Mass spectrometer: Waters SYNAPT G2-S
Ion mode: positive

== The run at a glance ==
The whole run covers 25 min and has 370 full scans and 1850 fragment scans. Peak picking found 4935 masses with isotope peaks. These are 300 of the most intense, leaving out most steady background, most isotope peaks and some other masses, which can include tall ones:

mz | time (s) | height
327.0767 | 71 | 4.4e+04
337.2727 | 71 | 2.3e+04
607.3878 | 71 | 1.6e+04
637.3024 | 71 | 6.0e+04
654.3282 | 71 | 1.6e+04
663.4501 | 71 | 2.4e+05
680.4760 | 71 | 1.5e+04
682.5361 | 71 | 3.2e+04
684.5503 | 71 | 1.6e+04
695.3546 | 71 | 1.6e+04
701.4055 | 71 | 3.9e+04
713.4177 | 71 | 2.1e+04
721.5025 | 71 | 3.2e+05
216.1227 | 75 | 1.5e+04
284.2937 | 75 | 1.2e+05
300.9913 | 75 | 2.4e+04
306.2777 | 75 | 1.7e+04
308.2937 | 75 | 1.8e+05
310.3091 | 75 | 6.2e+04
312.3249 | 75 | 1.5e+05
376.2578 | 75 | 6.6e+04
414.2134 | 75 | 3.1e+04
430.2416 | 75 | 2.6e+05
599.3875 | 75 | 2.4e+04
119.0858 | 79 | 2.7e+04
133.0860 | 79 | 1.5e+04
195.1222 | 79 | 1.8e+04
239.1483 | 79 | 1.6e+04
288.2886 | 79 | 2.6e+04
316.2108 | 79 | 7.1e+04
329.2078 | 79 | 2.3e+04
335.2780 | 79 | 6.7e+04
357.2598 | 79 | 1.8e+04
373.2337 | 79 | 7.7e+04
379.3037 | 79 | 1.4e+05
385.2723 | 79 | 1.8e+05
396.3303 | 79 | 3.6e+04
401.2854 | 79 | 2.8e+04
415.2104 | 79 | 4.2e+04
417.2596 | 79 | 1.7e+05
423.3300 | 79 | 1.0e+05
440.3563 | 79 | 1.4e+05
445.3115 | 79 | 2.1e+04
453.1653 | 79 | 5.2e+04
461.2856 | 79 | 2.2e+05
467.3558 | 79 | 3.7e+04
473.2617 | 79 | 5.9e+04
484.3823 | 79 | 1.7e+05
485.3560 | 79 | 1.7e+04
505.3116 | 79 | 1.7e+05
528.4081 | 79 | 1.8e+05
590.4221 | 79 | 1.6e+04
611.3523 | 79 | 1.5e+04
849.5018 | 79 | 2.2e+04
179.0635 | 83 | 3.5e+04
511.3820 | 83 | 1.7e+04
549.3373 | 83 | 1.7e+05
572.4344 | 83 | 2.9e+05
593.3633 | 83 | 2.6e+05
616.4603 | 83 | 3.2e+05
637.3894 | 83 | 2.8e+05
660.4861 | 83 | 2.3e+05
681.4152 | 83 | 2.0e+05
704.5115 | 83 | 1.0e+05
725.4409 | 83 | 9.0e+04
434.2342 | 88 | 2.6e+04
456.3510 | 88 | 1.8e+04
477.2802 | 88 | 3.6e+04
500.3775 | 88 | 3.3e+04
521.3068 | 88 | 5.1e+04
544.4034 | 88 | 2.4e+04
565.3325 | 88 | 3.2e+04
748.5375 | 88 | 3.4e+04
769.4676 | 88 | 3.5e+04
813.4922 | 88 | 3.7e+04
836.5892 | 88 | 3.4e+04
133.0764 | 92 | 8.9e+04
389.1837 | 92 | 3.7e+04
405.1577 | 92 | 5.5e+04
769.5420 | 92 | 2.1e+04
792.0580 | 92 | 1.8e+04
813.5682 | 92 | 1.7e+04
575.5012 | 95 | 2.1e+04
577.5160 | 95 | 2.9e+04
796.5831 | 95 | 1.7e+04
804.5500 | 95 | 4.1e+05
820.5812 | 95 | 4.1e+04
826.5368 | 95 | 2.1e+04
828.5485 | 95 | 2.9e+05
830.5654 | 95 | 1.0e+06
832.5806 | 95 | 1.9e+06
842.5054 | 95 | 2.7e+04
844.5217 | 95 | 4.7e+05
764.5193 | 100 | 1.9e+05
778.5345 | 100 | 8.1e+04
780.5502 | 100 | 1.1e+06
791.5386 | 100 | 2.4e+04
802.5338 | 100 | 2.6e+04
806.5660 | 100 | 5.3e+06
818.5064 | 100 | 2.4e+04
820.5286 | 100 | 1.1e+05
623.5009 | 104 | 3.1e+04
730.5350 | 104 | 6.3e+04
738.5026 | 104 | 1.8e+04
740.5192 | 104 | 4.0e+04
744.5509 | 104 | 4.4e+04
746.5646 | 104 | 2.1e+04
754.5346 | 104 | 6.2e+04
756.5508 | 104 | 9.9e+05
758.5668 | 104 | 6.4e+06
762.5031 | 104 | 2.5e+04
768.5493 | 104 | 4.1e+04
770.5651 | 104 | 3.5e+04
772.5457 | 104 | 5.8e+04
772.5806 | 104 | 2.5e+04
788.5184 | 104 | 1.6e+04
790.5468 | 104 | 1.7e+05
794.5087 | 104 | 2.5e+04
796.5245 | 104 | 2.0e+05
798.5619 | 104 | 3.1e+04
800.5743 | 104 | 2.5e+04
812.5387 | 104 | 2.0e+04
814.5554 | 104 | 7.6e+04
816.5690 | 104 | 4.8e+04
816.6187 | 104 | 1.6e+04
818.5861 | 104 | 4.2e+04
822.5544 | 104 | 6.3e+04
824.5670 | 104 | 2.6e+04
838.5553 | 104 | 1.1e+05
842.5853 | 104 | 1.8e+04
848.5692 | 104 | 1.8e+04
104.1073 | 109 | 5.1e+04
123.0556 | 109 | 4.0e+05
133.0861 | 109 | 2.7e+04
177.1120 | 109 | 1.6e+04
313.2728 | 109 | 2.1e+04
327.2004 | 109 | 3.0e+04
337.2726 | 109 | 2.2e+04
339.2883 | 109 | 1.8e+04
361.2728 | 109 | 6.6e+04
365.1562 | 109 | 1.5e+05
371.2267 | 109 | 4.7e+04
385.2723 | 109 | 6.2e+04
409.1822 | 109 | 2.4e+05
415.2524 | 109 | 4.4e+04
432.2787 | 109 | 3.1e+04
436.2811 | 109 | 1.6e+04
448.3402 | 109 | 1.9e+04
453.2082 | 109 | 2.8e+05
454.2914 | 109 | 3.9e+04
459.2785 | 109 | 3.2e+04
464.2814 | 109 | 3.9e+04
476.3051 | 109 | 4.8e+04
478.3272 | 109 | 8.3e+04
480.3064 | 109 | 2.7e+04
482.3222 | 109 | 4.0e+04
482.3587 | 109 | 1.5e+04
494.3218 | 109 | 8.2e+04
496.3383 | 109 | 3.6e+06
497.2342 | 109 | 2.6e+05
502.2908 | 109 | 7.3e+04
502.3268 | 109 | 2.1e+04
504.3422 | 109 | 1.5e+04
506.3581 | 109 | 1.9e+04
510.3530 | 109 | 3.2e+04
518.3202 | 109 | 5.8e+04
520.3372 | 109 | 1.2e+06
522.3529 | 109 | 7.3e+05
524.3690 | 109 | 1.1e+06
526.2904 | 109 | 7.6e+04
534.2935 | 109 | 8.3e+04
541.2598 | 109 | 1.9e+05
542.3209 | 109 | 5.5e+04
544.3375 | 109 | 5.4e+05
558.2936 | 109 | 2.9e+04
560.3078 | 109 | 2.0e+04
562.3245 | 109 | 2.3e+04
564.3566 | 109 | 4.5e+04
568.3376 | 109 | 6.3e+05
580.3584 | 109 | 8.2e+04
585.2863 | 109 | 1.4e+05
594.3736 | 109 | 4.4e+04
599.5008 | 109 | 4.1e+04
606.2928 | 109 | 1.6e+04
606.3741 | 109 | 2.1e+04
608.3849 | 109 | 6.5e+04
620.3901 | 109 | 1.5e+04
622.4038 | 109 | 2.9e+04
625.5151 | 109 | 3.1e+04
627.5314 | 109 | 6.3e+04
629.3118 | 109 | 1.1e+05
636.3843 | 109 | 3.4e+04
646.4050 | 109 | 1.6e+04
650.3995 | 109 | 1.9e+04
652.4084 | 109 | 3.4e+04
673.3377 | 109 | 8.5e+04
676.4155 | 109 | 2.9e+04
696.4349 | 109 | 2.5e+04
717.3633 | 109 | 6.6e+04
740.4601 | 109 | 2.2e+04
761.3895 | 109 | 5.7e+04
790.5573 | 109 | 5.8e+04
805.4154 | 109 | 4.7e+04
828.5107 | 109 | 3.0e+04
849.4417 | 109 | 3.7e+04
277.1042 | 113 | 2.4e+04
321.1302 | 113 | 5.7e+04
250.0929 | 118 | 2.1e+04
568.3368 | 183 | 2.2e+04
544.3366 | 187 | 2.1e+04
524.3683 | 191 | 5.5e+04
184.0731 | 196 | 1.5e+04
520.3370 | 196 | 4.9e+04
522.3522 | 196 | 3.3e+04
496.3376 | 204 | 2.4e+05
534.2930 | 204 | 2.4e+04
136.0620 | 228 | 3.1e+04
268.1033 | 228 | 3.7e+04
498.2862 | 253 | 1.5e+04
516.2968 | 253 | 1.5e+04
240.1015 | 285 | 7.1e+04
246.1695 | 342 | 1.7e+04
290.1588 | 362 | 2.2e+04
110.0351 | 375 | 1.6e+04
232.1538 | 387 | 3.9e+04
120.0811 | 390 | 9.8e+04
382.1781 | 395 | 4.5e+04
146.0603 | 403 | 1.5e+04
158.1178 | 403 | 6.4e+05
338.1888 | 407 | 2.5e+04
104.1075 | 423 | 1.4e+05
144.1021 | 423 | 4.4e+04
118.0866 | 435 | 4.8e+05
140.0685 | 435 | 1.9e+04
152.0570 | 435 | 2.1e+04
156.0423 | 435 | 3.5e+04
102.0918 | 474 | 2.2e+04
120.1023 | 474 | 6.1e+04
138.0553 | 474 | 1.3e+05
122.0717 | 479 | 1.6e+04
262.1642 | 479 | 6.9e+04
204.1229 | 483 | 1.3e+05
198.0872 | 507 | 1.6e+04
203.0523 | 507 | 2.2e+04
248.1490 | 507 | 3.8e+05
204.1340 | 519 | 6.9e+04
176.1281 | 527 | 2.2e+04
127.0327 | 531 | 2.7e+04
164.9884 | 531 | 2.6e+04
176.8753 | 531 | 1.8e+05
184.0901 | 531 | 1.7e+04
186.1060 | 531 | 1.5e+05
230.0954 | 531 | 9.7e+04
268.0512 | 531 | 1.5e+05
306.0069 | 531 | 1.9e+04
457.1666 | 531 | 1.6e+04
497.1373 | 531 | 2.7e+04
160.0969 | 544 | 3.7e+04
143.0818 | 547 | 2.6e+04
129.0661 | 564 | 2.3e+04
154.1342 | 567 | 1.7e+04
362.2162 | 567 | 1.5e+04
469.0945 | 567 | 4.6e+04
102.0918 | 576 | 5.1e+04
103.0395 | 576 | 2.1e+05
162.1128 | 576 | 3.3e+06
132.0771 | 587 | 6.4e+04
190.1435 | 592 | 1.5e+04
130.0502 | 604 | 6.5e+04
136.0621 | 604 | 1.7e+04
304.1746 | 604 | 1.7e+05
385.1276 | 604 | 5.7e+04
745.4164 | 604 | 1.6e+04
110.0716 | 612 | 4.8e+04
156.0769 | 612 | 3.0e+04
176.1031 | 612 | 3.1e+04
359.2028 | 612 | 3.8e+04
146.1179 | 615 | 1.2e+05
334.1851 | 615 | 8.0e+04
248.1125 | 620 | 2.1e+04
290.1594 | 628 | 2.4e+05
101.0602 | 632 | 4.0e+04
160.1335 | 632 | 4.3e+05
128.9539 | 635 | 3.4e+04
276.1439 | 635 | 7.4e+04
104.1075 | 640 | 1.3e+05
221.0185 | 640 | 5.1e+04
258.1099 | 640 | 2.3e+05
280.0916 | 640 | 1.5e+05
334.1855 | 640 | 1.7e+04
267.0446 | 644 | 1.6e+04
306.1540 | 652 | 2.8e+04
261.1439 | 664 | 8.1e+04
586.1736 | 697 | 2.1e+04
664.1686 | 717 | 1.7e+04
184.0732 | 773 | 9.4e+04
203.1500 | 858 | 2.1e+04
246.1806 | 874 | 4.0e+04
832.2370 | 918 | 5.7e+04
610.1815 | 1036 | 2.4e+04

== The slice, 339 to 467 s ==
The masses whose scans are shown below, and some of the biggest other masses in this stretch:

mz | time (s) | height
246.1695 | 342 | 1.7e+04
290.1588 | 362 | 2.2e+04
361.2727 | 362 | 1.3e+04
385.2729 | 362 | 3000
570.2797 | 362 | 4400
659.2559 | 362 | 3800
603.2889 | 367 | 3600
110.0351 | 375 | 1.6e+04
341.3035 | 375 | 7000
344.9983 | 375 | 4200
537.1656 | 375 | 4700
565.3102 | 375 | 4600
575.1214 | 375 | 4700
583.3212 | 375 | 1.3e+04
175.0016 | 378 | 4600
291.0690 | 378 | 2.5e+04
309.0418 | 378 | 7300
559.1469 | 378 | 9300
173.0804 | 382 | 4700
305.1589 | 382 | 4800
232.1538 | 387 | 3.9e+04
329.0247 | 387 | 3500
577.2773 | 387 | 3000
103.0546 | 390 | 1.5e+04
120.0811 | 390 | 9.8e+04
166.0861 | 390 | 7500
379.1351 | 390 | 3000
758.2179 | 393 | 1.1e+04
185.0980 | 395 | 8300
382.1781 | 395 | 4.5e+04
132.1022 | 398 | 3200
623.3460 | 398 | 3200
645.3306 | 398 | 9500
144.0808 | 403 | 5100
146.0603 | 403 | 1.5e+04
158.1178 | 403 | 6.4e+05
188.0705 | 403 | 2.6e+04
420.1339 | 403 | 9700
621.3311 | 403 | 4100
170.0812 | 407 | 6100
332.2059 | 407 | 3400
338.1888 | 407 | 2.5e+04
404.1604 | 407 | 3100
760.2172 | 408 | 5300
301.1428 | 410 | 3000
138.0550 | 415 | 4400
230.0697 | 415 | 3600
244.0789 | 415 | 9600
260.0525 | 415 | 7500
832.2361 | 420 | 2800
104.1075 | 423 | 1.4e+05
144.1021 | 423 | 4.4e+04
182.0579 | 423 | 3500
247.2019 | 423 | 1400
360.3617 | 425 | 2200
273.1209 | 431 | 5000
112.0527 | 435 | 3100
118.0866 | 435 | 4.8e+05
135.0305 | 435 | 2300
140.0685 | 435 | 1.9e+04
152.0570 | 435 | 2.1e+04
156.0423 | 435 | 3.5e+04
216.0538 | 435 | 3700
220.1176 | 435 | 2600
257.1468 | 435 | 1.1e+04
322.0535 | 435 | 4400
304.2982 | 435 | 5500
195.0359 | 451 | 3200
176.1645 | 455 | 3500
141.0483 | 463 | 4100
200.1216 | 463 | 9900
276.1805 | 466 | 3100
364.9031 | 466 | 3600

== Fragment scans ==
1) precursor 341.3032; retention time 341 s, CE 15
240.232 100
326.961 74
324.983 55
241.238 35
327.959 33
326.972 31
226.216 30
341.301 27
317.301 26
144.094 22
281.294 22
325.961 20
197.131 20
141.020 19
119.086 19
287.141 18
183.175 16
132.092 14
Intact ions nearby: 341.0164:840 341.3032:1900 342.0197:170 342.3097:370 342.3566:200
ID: Fragments with one fitting formula: 119.086 C9H11+. Formula: undetermined. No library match. The spectrum may be mixed.

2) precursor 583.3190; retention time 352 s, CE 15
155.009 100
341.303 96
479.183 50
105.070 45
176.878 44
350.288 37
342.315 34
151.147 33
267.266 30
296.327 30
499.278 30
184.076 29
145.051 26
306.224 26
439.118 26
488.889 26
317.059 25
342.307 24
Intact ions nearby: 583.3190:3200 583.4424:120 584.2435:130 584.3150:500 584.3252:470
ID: Best ion formula, uncertain: C27H52O11P+. This scan alone may not settle the call. Much of the strong signal is not assigned to this ion.

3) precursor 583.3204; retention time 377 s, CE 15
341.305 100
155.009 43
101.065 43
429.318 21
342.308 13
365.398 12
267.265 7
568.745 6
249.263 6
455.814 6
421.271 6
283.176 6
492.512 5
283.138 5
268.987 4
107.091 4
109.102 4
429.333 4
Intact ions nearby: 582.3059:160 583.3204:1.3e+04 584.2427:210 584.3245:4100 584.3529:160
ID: A weak lead: LPI 18:0, C27H53O12P, [M+H-H2O]+.

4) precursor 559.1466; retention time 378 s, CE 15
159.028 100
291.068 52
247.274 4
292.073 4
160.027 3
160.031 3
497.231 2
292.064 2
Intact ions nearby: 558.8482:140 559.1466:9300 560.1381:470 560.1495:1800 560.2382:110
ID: Composition C20H24N8NaO10+; not identified further. Confidence 0.99. Likely class: Purine nucleosides.

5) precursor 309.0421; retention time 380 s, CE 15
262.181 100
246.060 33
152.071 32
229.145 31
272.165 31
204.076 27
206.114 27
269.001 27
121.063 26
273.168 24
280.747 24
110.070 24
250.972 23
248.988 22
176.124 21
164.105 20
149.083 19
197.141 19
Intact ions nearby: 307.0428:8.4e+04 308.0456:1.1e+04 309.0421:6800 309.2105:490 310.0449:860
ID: Formula: undetermined. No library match.

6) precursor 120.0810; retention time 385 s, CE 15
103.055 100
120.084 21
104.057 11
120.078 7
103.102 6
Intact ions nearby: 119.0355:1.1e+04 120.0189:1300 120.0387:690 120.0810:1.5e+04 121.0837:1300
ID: Best ion formula, uncertain: C8H10N+. Confidence 0.68.
Peak formulas, by exact mass:
- 103.055 = C8H7+ (loss of NH3)

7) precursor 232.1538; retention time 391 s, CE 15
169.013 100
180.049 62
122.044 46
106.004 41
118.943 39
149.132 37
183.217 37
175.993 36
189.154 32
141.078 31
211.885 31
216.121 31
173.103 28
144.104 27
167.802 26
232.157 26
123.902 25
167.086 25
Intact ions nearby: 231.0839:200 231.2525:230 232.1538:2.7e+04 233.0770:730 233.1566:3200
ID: Best ion formula, uncertain: C11H22NO4+. This scan alone may not settle the call. Much of the strong signal is not assigned to this ion.

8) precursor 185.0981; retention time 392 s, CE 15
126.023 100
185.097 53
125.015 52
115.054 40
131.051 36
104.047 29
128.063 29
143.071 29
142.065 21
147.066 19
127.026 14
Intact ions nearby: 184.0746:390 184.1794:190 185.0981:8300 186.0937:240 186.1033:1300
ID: Formula: undetermined. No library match.

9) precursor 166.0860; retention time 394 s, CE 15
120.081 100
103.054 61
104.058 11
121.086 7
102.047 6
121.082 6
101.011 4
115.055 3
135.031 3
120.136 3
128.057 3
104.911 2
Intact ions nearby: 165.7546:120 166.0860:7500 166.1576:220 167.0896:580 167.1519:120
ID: Likely Phenylalanine, NC(Cc1ccccc1)C(=O)O or a close isomer (C9H11NO2, [M+H]+). Confidence 0.72. Likely class: Carboxylic acids and derivatives.
Candidates for C9H11NO2 [M+H]+, with the chance of each:
- Phenylalanine, NC(Cc1ccccc1)C(=O)O: 45%
- none of these: 55%
Peak formulas, by exact mass:
- 103.054 = C8H7+ (loss of CH5NO2)
- 120.081 = C8H10N+ (loss of CH2O2)

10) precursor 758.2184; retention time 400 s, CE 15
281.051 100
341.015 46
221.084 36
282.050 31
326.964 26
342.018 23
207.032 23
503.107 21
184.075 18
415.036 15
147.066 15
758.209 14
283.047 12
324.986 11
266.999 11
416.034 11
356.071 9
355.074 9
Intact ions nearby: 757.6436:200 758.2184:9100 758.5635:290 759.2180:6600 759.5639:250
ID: Reads as siloxane background ion. Confidence 0.95.

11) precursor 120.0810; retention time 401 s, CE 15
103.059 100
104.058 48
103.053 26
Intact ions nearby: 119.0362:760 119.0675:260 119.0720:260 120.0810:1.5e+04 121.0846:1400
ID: Composition C8H10N+; not identified further. This scan alone may not settle the call. Much of the strong signal is not assigned to this ion.

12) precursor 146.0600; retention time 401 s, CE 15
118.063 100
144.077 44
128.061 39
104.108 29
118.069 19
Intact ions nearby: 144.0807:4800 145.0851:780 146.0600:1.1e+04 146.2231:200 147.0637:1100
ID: Best ion formula, uncertain: C9H8NO+.

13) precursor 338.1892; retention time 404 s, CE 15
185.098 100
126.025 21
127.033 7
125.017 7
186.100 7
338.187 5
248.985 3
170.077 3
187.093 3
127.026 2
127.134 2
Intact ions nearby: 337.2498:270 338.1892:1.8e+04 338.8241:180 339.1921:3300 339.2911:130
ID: Candidate ion formulas, none certain: C17H28N3O2S+ 0.12. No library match.

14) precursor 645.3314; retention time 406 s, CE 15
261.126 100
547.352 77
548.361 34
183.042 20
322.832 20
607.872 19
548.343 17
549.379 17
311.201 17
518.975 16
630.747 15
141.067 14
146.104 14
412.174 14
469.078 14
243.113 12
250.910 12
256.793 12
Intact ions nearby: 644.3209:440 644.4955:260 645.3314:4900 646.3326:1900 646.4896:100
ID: Tentatively CCCCCC=CCC=CCC=CCC=CCCCC(=O)SCCNC(=O)CCNC(=O)C(O)C(C)(C)COP(=O)(O)O or a related isomer (C31H53N2O8PS, [M+H]+). Confidence 0.66. Likely class: Carboxylic acids and derivatives. This scan alone may not settle the call.
Peak formulas, by exact mass:
- 183.042 = C5H12O5P+
- 412.174 = C20H31NO4PS+
- 547.352 = C27H52N2O7P+ (loss of C4H2OS)
- 548.343 = C31H50NO5S+ (loss of H4NO3P)
- 549.379 = C31H54N2O4P+ (loss of O4S)

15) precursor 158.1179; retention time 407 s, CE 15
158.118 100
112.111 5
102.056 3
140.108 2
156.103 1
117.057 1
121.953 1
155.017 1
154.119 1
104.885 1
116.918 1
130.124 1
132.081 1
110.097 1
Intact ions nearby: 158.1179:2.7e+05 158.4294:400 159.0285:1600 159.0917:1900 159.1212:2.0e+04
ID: Composition C8H16NO2+; not identified further. This scan alone may not settle the call.

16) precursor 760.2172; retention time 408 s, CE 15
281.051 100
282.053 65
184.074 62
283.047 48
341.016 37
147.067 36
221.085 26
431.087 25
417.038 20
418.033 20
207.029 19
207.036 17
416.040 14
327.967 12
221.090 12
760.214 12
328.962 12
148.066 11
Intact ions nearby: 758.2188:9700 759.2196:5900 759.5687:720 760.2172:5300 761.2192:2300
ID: Reads as siloxane background ion. This scan alone may not settle the call. Confidence 0.93.

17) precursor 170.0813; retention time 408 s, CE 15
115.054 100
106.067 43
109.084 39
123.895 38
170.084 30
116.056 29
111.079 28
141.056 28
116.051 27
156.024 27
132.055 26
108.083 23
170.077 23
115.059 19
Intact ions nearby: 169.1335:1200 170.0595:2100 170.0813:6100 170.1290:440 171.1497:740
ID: Composition C8H12NO3+; not identified further. This scan alone may not settle the call. Much of the strong signal is not assigned to this ion.

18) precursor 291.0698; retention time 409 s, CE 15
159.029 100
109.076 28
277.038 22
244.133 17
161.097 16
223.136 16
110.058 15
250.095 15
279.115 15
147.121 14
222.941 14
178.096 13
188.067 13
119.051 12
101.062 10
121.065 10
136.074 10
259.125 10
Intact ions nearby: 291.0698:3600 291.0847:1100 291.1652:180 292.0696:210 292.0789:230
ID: Likely Inosine, O=c1nc[nH]c2c1ncn2C1OC(CO)C(O)C1O (C10H12N4O5, [M+Na]+). This scan alone may not settle the call. Confidence 0.87.
Candidates for C10H12N4O5 [M+Na]+, with the chance of each:
- Inosine, O=c1nc[nH]c2c1ncn2C1OC(CO)C(O)C1O: 87%
- none of these: 13%
Peak formulas, by exact mass:
- 109.076 = C6H9N2+
- 110.058 = C4H9NNaO+
- 121.065 = C8H9O+
- 188.067 = C6H10N3O4+

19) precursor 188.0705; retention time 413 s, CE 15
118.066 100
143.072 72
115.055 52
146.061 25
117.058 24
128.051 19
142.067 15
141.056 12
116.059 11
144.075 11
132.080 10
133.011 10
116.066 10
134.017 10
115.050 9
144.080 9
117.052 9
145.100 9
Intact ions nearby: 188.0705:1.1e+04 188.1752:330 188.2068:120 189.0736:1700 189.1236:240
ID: Composition C11H10NO2+; not identified further. Confidence 1.00.
Peak formulas, by exact mass:
- 115.055 = C9H7+ (loss of C2H3NO2)
- 117.058 = C8H7N+•
- 118.066 = C8H8N+ (loss of C3H2O2)
- 128.051 = C9H6N+ (loss of C2H4O2)
- 132.080 = C9H10N+ (loss of C2O2)
- 144.080 = C10H10N+ (loss of CO2)
- 146.061 = C9H8NO+ (loss of C2H2O)

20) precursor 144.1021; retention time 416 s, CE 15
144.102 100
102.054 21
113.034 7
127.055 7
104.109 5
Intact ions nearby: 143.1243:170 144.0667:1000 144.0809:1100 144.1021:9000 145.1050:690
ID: Best ion formula, uncertain: C7H14NO2+. Confidence 0.89.
Peak formulas, by exact mass:
- 102.054 = C4H8NO2+ (loss of C3H6)
- 144.102 = precursor

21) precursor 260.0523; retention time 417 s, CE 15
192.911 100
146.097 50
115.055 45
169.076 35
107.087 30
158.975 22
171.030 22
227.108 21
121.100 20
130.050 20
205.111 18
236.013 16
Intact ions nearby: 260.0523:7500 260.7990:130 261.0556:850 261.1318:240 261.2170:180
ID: Fragments with one fitting formula: 130.050 C5H8NO3+. Formula: undetermined. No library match.

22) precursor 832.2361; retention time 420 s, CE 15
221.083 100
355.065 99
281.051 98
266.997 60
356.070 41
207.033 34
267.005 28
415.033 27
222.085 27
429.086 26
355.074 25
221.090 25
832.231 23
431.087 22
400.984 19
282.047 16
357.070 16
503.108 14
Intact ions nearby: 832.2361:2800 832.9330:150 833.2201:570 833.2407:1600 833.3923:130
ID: Reads as siloxane background ion. Confidence 0.95.

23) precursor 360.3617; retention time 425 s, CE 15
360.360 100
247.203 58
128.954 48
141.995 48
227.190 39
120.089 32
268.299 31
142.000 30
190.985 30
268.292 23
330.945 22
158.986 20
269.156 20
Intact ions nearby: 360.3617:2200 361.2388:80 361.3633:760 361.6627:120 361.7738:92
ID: Composition C25H46N+; not identified further. This scan alone may not settle the call. Much of the strong signal is not assigned to this ion.

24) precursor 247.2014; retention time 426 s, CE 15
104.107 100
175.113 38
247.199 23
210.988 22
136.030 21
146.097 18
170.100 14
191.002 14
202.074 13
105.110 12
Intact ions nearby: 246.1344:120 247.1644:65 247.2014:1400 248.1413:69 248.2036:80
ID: Fragments with one fitting formula: 104.107 C5H14NO+. Formula: undetermined. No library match.

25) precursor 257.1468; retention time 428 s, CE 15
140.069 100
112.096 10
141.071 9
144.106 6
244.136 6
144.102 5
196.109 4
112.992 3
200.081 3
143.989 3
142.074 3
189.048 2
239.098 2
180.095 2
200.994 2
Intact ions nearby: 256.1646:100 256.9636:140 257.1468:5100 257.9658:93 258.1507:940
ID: Composition C10H22N2NaO4+; not identified further. Another ion of the same compound would help confirm this. Confidence 0.95.
Peak formulas, by exact mass:
- 140.069 = C5H11NNaO2+
- 144.102 = C7H14NO2+

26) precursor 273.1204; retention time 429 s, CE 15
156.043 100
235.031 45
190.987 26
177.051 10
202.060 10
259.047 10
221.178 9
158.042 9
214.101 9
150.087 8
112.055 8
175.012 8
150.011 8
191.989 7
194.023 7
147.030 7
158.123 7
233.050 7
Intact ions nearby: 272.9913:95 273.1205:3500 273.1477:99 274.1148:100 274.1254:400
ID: Composition C10H22KN2O4+; not identified further. Another ion of the same compound would help confirm this. Confidence 0.94.
Peak formulas, by exact mass:
- 156.043 = C5H11KNO2+
- 175.012 = C3H8KN2O4+ (loss of C7H14)

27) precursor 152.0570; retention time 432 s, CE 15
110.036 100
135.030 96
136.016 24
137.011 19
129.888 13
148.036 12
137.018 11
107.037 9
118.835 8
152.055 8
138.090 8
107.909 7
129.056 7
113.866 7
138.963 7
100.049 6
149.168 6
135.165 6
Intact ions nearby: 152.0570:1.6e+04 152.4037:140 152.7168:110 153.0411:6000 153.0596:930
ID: Composition C5H6N5O+; not identified further. This scan alone may not settle the call. Confidence 0.98.
Peak formulas, by exact mass:
- 110.036 = C4H4N3O+ (loss of CH2N2)
- 135.030 = C5H3N4O+ (loss of NH3)
- 152.055 = precursor

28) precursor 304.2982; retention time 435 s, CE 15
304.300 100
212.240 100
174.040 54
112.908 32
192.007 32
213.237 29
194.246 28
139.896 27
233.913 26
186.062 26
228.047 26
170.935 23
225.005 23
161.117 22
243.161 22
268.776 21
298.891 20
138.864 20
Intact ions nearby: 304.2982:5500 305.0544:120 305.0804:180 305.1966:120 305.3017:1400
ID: Composition C21H38N+; not identified further. This scan alone may not settle the call. Much of the strong signal is not assigned to this ion.

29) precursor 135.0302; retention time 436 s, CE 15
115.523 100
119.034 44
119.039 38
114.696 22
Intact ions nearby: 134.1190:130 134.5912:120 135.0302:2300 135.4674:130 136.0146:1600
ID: Best ion formula, uncertain: C5H3N4O+. Another ion of the same compound would help confirm this. Much of the strong signal is not assigned to this ion. The spectrum may be mixed.

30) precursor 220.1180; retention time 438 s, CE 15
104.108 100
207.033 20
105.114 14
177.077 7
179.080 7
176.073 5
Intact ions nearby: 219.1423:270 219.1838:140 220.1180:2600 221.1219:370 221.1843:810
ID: Best ion formula, uncertain: C9H18NO5+. Confidence 0.51.
Peak formulas, by exact mass:
- 104.108 = C5H14NO+
- 177.077 = C7H13O5+ (loss of C2H5N)

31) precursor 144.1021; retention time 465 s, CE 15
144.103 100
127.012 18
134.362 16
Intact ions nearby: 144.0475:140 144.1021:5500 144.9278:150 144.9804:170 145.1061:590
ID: Best ion formula, uncertain: C7H14NO2+. This scan alone may not settle the call.

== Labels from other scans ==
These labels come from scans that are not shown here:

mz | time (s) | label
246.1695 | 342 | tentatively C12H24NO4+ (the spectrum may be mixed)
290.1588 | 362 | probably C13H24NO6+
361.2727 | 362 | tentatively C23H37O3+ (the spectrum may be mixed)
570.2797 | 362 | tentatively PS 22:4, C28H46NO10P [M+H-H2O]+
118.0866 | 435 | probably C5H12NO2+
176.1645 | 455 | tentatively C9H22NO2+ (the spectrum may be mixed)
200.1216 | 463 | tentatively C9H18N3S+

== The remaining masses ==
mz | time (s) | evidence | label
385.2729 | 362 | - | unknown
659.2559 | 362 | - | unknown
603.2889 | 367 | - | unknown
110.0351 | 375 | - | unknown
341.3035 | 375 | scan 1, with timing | probably an in-source fragment of the molecule that gives 583.3212 (tentatively LPI 18:0)
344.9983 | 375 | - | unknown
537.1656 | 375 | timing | probably [2M+H]+ of the molecule that gives 291.0690 (likely Inosine)
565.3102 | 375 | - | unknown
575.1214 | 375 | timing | probably [2M+K]+ of the molecule that gives 291.0690 (likely Inosine)
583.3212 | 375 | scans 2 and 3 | tentatively LPI 18:0, C27H53O12P [M+H-H2O]+
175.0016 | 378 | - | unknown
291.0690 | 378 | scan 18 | likely Inosine, C10H12N4O5 [M+Na]+
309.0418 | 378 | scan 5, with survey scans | probably an isotope peak of 307.0429
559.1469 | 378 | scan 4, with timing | probably [2M+Na]+ of the molecule that gives 291.0690 (likely Inosine)
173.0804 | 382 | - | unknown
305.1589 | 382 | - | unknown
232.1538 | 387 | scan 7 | tentatively C11H22NO4+ (the spectrum may be mixed)
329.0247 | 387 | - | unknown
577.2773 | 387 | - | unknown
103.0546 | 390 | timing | probably an in-source fragment of the molecule that gives 120.0811 (tentatively C8H10N+)
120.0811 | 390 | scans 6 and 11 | tentatively C8H10N+
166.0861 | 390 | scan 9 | likely Phenylalanine or an isomer, C9H11NO2 [M+H]+
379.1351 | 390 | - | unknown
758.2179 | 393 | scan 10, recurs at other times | probably a siloxane background ion (perhaps background, or a peak's tail)
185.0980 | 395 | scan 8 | unknown
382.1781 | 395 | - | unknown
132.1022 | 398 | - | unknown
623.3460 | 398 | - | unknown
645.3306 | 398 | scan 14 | tentatively CCCCCC=CCC=CCC=CCC=CCCCC(=O)SCCNC(=O)CCNC(=O)C(O)C(C)(C)COP(=O)(O)O or an isomer, C31H53N2O8PS [M+H]+
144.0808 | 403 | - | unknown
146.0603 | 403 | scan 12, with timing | C9H8NO+, probably an in-source fragment of the molecule that gives 188.0705 (C11H10NO2+)
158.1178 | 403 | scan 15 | probably C8H16NO2+
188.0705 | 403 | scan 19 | C11H10NO2+
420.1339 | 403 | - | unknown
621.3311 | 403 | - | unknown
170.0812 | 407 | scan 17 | probably C8H12NO3+ (the spectrum may be mixed)
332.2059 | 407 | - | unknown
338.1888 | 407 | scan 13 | unknown
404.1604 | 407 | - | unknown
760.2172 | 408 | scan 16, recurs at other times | probably a siloxane background ion (perhaps background, or a peak's tail)
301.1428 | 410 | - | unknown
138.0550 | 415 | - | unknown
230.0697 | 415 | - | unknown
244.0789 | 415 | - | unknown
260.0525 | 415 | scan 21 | unknown
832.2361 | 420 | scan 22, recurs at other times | probably a siloxane background ion (perhaps background, or a peak's tail)
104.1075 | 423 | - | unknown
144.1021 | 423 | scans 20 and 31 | tentatively C7H14NO2+
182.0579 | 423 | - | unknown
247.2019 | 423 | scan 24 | unknown
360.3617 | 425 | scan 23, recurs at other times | probably C25H46N+ (the spectrum may be mixed) (perhaps background, or a peak's tail)
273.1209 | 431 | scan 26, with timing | probably [2M+K]+ of the molecule that gives 118.0866 (C5H11NO2)
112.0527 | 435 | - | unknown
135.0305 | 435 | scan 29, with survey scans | probably an isotope peak of 133.0318, and not the ion that its scan alone suggests
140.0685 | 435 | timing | probably an in-source fragment of the molecule that gives 257.1468 (C10H22N2NaO4+)
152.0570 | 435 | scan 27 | probably C5H6N5O+
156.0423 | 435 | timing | probably [M+K]+ of the molecule that gives 118.0866 (C5H11NO2)
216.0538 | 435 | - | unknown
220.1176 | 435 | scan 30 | tentatively C9H18NO5+
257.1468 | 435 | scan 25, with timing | probably [2M+Na]+ of the molecule that gives 118.0866 (C5H11NO2)
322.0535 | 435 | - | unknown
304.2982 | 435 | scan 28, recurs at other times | probably C21H38N+ (the spectrum may be mixed) (perhaps background, or a peak's tail)
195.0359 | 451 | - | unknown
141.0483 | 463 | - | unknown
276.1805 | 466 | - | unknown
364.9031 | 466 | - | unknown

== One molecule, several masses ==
- At 375 s, 2 masses probably come from one molecule, tentatively LPI 18:0 (C27H53O12P): 583.3212 [M+H-H2O]+ and 341.3035 fragment.
- At 378 s, 4 masses probably come from one molecule, likely Inosine (C10H12N4O5): 291.0690 [M+Na]+, 537.1656 [2M+H]+, 559.1469 [2M+Na]+ and 575.1214 [2M+K]+.
- At 435 s, 4 masses probably come from one molecule, C5H11NO2: 118.0866 [M+H]+, 156.0423 [M+K]+, 257.1468 [2M+Na]+ and 273.1209 [2M+K]+.